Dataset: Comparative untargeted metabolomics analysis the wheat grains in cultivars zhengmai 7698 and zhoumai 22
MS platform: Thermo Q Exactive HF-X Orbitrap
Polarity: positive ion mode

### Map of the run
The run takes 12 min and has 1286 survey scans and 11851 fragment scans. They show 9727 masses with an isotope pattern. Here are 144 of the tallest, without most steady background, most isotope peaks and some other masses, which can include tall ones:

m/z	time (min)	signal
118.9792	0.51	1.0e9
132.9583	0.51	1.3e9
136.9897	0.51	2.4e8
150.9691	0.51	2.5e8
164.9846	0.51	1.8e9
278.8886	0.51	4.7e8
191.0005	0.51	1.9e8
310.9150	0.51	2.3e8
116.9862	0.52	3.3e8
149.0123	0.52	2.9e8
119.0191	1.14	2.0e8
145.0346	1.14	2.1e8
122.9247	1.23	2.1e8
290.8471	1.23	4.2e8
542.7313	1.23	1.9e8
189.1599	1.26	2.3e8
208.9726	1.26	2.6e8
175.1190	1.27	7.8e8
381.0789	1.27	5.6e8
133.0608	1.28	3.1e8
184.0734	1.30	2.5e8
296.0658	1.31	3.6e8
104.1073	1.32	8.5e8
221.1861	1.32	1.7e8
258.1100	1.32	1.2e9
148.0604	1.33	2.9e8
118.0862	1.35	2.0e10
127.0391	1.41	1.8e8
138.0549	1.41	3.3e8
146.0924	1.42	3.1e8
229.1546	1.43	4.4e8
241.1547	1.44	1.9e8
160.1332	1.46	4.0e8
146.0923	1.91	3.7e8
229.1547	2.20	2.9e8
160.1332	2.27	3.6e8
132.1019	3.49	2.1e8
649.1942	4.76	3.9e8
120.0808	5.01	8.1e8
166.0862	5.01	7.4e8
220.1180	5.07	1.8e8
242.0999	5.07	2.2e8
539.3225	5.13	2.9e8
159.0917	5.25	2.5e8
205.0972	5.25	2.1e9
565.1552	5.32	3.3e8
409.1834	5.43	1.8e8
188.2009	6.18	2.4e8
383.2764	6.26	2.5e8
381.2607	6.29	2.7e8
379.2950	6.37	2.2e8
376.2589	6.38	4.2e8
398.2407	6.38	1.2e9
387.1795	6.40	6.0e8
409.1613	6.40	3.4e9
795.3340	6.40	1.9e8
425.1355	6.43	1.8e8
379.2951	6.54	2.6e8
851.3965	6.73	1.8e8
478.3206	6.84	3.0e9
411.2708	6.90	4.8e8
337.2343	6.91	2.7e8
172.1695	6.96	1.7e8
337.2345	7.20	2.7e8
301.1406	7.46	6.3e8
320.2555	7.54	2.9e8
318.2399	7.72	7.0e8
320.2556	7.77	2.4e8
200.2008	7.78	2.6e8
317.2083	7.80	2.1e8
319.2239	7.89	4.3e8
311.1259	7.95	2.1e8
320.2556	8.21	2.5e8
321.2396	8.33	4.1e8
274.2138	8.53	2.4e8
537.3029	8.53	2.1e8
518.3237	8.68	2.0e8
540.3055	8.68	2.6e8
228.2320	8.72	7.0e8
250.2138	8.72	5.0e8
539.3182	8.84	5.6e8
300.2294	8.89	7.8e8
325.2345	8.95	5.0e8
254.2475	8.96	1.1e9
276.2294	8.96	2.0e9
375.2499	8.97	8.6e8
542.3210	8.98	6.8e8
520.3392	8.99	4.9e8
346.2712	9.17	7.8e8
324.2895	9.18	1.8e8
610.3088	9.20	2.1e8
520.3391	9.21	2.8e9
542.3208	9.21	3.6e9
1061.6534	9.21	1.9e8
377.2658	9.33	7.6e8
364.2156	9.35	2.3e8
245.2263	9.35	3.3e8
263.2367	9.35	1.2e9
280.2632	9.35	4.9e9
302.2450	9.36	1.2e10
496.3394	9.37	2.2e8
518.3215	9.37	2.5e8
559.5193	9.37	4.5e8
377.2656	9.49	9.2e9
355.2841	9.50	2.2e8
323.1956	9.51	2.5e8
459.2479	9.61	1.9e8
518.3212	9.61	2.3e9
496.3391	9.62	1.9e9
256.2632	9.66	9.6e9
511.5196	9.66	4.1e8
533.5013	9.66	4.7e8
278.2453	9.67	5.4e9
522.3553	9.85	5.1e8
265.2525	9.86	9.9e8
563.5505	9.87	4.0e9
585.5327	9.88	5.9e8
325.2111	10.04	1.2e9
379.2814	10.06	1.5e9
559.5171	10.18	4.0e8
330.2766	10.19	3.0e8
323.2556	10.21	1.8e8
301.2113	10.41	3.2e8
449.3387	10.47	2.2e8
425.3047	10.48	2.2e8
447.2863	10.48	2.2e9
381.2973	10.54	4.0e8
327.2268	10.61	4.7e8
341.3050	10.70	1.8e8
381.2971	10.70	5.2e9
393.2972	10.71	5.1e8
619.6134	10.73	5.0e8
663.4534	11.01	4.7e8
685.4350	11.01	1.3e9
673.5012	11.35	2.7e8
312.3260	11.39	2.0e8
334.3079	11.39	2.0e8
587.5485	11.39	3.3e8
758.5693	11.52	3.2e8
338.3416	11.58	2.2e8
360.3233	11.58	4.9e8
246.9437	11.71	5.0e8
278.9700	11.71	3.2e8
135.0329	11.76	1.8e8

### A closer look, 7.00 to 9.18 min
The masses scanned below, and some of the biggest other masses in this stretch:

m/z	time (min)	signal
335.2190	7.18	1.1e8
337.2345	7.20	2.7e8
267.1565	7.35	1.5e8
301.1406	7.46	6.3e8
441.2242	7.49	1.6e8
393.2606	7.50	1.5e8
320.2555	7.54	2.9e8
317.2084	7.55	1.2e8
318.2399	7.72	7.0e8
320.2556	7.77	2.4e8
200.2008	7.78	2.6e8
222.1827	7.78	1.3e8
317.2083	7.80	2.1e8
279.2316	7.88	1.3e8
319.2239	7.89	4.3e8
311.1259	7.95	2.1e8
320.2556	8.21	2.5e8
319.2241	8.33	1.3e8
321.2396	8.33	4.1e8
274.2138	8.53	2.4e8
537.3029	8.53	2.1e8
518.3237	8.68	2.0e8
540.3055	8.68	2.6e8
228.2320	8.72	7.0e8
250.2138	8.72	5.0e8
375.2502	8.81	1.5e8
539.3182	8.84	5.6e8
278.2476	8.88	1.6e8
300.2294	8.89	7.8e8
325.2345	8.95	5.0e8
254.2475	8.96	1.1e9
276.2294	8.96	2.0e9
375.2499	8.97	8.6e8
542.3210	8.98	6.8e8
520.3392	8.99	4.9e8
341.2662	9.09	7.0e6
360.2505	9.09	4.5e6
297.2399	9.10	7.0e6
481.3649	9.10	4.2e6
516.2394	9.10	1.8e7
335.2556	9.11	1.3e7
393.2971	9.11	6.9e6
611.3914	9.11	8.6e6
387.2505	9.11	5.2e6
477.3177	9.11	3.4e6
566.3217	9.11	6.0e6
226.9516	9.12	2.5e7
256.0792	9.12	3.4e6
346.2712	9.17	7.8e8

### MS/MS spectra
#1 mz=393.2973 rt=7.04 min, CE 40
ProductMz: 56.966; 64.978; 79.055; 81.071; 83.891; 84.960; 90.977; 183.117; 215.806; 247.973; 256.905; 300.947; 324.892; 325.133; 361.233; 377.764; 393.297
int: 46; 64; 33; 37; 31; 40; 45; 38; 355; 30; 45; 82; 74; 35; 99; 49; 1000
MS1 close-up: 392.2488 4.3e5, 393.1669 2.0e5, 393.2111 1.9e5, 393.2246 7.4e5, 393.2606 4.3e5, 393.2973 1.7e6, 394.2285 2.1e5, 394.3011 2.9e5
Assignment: Low-mass fragments fit 81.071 C6H9+, 79.055 C6H7+.

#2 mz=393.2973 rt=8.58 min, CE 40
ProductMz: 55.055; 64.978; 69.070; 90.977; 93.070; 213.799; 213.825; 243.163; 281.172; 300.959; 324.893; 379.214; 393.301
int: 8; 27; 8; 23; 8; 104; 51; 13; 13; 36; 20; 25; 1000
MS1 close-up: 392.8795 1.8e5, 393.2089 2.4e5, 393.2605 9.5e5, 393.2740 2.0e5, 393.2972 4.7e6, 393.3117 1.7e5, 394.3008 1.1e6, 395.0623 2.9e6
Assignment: Low-mass fragments fit 93.070 C7H9+, 69.070 C5H9+, 55.055 C4H7+.

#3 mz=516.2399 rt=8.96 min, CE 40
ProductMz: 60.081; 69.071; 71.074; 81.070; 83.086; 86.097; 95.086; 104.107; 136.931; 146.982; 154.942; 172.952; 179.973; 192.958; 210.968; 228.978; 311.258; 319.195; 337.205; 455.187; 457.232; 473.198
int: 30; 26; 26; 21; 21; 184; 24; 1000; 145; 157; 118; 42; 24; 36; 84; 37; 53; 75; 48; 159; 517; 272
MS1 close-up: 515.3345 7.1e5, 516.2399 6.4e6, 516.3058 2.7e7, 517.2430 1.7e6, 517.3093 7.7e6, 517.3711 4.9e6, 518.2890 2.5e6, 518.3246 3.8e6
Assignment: Low-mass fragments fit 104.107 C5H14NO+, 86.097 C5H12N+. Possible markers: 104.107 (choline), 86.097 (leucine or isoleucine immonium). The spectrum may be mixed.

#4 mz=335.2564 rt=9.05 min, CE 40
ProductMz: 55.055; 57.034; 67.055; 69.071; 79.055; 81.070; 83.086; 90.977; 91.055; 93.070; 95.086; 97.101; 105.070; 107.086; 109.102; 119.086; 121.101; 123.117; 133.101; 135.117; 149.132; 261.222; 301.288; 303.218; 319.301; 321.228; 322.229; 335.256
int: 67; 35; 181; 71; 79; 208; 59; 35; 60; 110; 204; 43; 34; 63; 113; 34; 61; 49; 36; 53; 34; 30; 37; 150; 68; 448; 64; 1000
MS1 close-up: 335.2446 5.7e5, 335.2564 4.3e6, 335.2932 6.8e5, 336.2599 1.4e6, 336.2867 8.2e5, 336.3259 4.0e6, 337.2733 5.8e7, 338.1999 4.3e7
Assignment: The ion is C19H36NaO3+. Another ion of the same compound would help confirm this.
Peaks:
  55.055 = C4H7+
  57.034 = C3H5O+
  67.055 = C5H7+
  69.071 = C5H9+
  79.055 = C6H7+
  81.070 = C6H9+
  83.086 = C6H11+
  91.055 = C7H7+
  93.070 = C7H9+
  95.086 = C7H11+
  97.101 = C7H13+
  105.070 = C8H9+
  107.086 = C8H11+
  109.102 = C8H13+
  119.086 = C9H11+
  121.101 = C9H13+
  123.117 = C9H15+
  133.101 = C10H13+
  135.117 = C10H15+
  149.132 = C11H17+
  261.222 = C18H29O+
  335.256 = C19H36NaO3+ (precursor)

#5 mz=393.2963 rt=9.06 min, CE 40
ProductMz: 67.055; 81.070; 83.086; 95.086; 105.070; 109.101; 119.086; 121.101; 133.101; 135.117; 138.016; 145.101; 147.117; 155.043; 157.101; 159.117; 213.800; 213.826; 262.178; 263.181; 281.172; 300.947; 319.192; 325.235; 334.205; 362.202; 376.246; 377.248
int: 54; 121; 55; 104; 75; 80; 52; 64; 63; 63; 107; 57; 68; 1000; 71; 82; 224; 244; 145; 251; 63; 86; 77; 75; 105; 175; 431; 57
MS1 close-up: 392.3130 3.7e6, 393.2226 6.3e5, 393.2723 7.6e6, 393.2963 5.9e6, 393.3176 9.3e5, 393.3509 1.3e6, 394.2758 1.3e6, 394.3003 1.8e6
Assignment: Tentative composition C22H42NaO4+. The call may need more than this one scan. The spectrum may be mixed.

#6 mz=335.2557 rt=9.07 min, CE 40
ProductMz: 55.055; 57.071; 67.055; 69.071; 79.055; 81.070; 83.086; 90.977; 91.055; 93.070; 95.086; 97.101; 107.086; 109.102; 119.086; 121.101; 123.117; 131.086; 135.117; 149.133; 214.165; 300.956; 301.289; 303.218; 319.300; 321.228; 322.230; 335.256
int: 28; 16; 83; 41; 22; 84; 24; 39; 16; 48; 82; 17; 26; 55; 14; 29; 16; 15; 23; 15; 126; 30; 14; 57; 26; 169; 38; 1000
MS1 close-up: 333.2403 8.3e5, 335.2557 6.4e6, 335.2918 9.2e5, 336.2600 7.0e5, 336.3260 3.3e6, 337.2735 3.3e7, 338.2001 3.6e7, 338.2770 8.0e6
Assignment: The ion is C19H36NaO3+. Another ion of the same compound would help confirm this.
Peaks:
  55.055 = C4H7+
  57.071 = C4H9+
  67.055 = C5H7+
  69.071 = C5H9+
  79.055 = C6H7+
  81.070 = C6H9+
  83.086 = C6H11+
  91.055 = C7H7+
  93.070 = C7H9+
  95.086 = C7H11+
  97.101 = C7H13+
  107.086 = C8H11+
  109.102 = C8H13+
  119.086 = C9H11+
  121.101 = C9H13+
  123.117 = C9H15+
  131.086 = C10H11+
  135.117 = C10H15+
  149.133 = C11H17+
  335.256 = C19H36NaO3+ (precursor)

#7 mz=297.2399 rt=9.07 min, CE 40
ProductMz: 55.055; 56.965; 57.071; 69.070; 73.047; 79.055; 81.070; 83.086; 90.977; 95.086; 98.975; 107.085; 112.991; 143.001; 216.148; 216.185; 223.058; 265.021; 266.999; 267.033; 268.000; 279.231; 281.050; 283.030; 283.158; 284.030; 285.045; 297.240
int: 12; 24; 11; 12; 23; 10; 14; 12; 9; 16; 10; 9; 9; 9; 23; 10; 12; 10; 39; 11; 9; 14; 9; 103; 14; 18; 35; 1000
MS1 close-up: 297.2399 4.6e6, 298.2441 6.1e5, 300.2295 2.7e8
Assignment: Low-mass fragments fit 95.086 C7H11+, 83.086 C6H11+, 81.070 C6H9+, 79.055 C6H7+, 69.070 C5H9+, 57.071 C4H9+, 55.055 C4H7+.

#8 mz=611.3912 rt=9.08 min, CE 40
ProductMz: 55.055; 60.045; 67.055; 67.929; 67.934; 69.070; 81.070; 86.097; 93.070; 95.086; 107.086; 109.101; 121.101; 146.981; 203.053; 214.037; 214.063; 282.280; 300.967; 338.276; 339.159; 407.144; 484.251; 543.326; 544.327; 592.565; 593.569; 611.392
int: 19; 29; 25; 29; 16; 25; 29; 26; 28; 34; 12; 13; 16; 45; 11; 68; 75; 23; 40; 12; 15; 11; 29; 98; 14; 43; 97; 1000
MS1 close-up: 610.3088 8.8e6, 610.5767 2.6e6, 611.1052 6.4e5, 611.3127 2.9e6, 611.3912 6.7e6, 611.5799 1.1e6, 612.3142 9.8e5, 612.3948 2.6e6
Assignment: Low-mass fragments fit 121.101 C9H13+, 109.101 C8H13+, 107.086 C8H11+, 95.086 C7H11+, 93.070 C7H9+, 86.097 C5H12N+, 81.070 C6H9+, 69.070 C5H9+, 67.055 C5H7+, 60.045 C2H6NO+. Possible markers: 86.097 (leucine or isoleucine immonium).

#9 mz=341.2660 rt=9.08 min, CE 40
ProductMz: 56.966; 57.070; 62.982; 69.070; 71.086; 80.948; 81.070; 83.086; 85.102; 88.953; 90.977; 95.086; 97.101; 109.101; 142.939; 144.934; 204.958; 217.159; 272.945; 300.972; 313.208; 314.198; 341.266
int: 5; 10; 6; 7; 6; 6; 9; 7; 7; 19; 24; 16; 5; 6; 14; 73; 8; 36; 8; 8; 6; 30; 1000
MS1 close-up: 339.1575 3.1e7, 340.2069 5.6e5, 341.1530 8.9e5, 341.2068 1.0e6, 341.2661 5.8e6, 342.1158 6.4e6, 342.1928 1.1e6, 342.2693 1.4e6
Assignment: Low-mass fragments fit 109.101 C8H13+, 97.101 C7H13+, 95.086 C7H11+, 85.102 C6H13+, 83.086 C6H11+, 81.070 C6H9+, 71.086 C5H11+, 69.070 C5H9+, 57.070 C4H9+.

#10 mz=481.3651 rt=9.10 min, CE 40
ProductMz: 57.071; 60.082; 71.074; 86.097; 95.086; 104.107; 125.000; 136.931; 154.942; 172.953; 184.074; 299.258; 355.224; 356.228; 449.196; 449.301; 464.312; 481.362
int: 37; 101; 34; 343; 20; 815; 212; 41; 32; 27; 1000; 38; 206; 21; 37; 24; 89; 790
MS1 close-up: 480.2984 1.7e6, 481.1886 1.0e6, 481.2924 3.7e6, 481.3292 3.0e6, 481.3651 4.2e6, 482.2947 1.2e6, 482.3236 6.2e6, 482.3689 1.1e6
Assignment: Low-mass fragments fit 104.107 C5H14NO+, 86.097 C5H12N+, 60.082 C3H10N+. Possible markers: 104.107 (choline). The spectrum may be mixed.

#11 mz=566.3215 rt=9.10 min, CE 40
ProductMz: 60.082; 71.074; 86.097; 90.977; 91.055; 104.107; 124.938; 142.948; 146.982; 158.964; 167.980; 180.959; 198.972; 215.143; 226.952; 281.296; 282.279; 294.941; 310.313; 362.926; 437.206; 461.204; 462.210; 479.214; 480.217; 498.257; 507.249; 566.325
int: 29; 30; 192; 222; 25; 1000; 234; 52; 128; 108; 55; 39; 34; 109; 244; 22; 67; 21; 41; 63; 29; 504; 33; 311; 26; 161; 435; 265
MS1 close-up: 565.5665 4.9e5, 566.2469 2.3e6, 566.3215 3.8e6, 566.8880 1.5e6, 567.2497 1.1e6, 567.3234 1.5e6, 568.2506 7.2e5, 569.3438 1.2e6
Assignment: A weak lead: LPC 20:4, C28H50NO7P, [M+Na]+. The call may need more than this one scan. The spectrum may be mixed.
Peaks:
  86.097 = C5H12N+
  104.107 = C5H14NO+
  146.982 = C2H5NaO4P+
  215.143 = C15H19O+
  282.279 = C18H36NO+
  507.249 = C25H41NaO7P+
  566.325 = C28H50NNaO7P+ (precursor)

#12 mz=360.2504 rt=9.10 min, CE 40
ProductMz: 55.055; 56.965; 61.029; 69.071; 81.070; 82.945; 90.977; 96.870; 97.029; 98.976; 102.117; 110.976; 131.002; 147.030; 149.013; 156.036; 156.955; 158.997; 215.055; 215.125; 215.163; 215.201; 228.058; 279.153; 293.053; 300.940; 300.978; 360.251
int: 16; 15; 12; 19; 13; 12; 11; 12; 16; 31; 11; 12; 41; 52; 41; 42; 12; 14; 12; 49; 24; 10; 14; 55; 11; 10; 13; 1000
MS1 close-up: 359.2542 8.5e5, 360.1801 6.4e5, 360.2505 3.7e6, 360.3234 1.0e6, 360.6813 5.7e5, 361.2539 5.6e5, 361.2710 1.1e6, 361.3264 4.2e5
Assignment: Tentative composition C20H35NNaO3+. Another ion of the same compound would help confirm this.

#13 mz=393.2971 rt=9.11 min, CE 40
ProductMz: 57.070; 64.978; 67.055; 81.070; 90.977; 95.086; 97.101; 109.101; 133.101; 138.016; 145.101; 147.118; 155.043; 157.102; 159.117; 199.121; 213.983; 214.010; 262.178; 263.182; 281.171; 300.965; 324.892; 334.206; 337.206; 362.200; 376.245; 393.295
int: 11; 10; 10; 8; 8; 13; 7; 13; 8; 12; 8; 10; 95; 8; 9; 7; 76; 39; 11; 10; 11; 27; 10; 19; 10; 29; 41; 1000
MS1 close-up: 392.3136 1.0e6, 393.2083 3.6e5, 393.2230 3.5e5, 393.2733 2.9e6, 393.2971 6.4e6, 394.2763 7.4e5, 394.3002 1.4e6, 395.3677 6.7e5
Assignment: Low-mass fragments fit 159.117 C12H15+, 157.102 C12H13+, 147.118 C11H15+, 145.101 C11H13+, 109.101 C8H13+, 97.101 C7H13+, 95.086 C7H11+, 81.070 C6H9+, 67.055 C5H7+, 57.070 C4H9+.

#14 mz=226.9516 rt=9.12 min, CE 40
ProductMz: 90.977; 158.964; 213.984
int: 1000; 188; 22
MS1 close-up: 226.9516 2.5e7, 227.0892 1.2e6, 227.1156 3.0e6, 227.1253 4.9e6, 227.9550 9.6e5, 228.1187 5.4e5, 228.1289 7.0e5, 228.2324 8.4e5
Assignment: Reads as salt cluster ion.

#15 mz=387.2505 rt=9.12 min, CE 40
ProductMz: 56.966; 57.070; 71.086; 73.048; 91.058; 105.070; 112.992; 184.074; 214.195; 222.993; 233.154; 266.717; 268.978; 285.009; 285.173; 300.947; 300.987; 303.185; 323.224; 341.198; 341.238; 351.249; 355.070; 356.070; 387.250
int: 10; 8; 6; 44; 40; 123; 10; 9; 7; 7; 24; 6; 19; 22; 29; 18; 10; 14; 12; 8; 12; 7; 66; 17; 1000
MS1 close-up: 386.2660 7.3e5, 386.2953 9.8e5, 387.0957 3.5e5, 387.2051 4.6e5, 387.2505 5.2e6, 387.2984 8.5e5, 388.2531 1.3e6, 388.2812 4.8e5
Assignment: Reads as metal adduct ion.

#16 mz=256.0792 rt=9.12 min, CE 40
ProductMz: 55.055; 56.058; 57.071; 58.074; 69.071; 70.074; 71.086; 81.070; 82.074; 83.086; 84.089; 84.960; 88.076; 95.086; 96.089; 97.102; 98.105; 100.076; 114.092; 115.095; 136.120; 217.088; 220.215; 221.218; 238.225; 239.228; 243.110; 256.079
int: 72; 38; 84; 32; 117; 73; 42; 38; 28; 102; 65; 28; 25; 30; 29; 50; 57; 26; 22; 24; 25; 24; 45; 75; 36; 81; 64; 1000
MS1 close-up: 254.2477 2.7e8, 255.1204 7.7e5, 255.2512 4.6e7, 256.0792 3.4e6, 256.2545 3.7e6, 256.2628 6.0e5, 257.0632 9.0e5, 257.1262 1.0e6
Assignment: Ranked ion formulas (unconfirmed): C15H14NOS+, score 0.32; C9H15NNaO6+, score 0.12. Low-mass fragments fit 114.092 C6H12NO+, 100.076 C5H10NO+, 88.076 C4H10NO+, 71.086 C5H11+, 69.071 C5H9+, 57.071 C4H9+, 55.055 C4H7+. The spectrum may be mixed.

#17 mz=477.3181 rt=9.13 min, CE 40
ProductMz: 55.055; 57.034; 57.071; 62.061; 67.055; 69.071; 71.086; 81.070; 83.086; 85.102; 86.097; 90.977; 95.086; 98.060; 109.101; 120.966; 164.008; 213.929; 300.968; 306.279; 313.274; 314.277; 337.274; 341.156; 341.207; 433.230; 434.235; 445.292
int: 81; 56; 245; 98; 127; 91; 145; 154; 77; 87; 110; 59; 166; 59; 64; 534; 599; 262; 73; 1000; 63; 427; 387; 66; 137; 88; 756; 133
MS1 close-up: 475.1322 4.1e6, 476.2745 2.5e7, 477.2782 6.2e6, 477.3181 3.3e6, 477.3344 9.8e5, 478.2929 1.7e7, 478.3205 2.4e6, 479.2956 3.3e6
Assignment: Low-mass fragments fit 109.101 C8H13+, 98.060 C5H8NO+, 95.086 C7H11+, 86.097 C5H12N+, 85.102 C6H13+, 83.086 C6H11+, 81.070 C6H9+, 71.086 C5H11+, 69.071 C5H9+, 67.055 C5H7+, 62.061 C2H8NO+, 57.071 C4H9+, 55.055 C4H7+. The spectrum may be mixed.

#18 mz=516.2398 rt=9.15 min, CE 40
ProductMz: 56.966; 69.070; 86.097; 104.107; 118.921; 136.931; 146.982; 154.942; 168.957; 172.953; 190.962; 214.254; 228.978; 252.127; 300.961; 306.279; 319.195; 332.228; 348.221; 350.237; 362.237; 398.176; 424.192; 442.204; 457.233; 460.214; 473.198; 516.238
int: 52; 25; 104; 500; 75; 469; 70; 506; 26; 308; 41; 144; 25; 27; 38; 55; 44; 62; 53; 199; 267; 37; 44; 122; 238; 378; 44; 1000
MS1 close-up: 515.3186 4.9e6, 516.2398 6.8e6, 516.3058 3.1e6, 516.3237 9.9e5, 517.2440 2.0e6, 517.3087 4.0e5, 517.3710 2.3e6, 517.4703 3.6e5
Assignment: Low-mass fragments fit 104.107 C5H14NO+, 86.097 C5H12N+, 69.070 C5H9+. Possible markers: 104.107 (choline), 86.097 (leucine or isoleucine immonium).

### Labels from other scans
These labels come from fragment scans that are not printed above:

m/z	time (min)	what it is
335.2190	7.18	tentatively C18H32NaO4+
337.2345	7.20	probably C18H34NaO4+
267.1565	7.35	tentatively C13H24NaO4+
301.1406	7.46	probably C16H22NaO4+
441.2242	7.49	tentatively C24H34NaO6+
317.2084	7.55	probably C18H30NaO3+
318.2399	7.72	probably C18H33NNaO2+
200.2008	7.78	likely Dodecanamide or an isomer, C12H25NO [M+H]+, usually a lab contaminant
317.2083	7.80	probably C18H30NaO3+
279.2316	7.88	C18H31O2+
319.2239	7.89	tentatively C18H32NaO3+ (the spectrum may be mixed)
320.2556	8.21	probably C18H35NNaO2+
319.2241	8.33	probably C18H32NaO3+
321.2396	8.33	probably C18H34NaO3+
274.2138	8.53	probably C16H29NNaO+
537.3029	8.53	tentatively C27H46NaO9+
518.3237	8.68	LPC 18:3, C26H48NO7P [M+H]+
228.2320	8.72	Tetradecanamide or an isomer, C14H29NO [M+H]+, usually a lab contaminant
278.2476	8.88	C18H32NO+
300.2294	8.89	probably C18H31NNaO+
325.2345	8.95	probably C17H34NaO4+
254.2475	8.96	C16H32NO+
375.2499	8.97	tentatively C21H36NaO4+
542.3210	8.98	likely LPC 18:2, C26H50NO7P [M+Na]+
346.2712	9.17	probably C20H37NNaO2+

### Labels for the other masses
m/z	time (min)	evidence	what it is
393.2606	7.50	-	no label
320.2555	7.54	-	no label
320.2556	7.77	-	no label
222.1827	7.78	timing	probably [M+Na]+ of the molecule that gives 200.2008 (likely Dodecanamide or an isomer), usually a lab contaminant
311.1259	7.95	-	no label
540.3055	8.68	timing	probably [M+Na]+ of the molecule that gives 518.3237 (LPC 18:3)
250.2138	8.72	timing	probably [M+Na]+ of the molecule that gives 228.2320 (Tetradecanamide or an isomer), usually a lab contaminant
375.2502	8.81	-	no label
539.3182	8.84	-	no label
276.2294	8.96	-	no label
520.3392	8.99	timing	probably [M+H]+ of the molecule that gives 542.3210 (likely LPC 18:2)
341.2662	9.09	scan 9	no label
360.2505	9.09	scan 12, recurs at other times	tentatively C20H35NNaO3+ (perhaps background, or a peak's tail)
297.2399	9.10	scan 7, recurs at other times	no label (perhaps background, or a peak's tail)
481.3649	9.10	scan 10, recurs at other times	no label (perhaps background, or a peak's tail)
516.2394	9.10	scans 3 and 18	no label
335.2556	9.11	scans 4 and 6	probably C19H36NaO3+
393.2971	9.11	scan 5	tentatively C22H42NaO4+ (the spectrum may be mixed)
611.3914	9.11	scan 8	no label
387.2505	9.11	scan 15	probably a metal adduct ion
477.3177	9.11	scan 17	no label
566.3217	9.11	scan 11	tentatively LPC 20:4, C28H50NO7P [M+Na]+ (the spectrum may be mixed)
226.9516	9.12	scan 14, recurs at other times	probably a salt cluster ion (perhaps background, or a peak's tail)
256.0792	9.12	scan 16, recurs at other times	no label (perhaps background, or a peak's tail)

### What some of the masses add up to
- At 7.78 min, 2 masses probably come from one molecule, likely Dodecanamide or an isomer (C12H25NO), usually a lab contaminant: 200.2008 [M+H]+ and 222.1827 [M+Na]+.
- At 8.68 min, 2 masses probably come from one molecule, LPC 18:3 (C26H48NO7P): 518.3237 [M+H]+ and 540.3055 [M+Na]+.
- At 8.72 min, 2 masses probably come from one molecule, Tetradecanamide or an isomer (C14H29NO), usually a lab contaminant: 228.2320 [M+H]+ and 250.2138 [M+Na]+.
- At 8.98 min, 2 masses probably come from one molecule, likely LPC 18:2 (C26H50NO7P): 542.3210 [M+Na]+ and 520.3392 [M+H]+.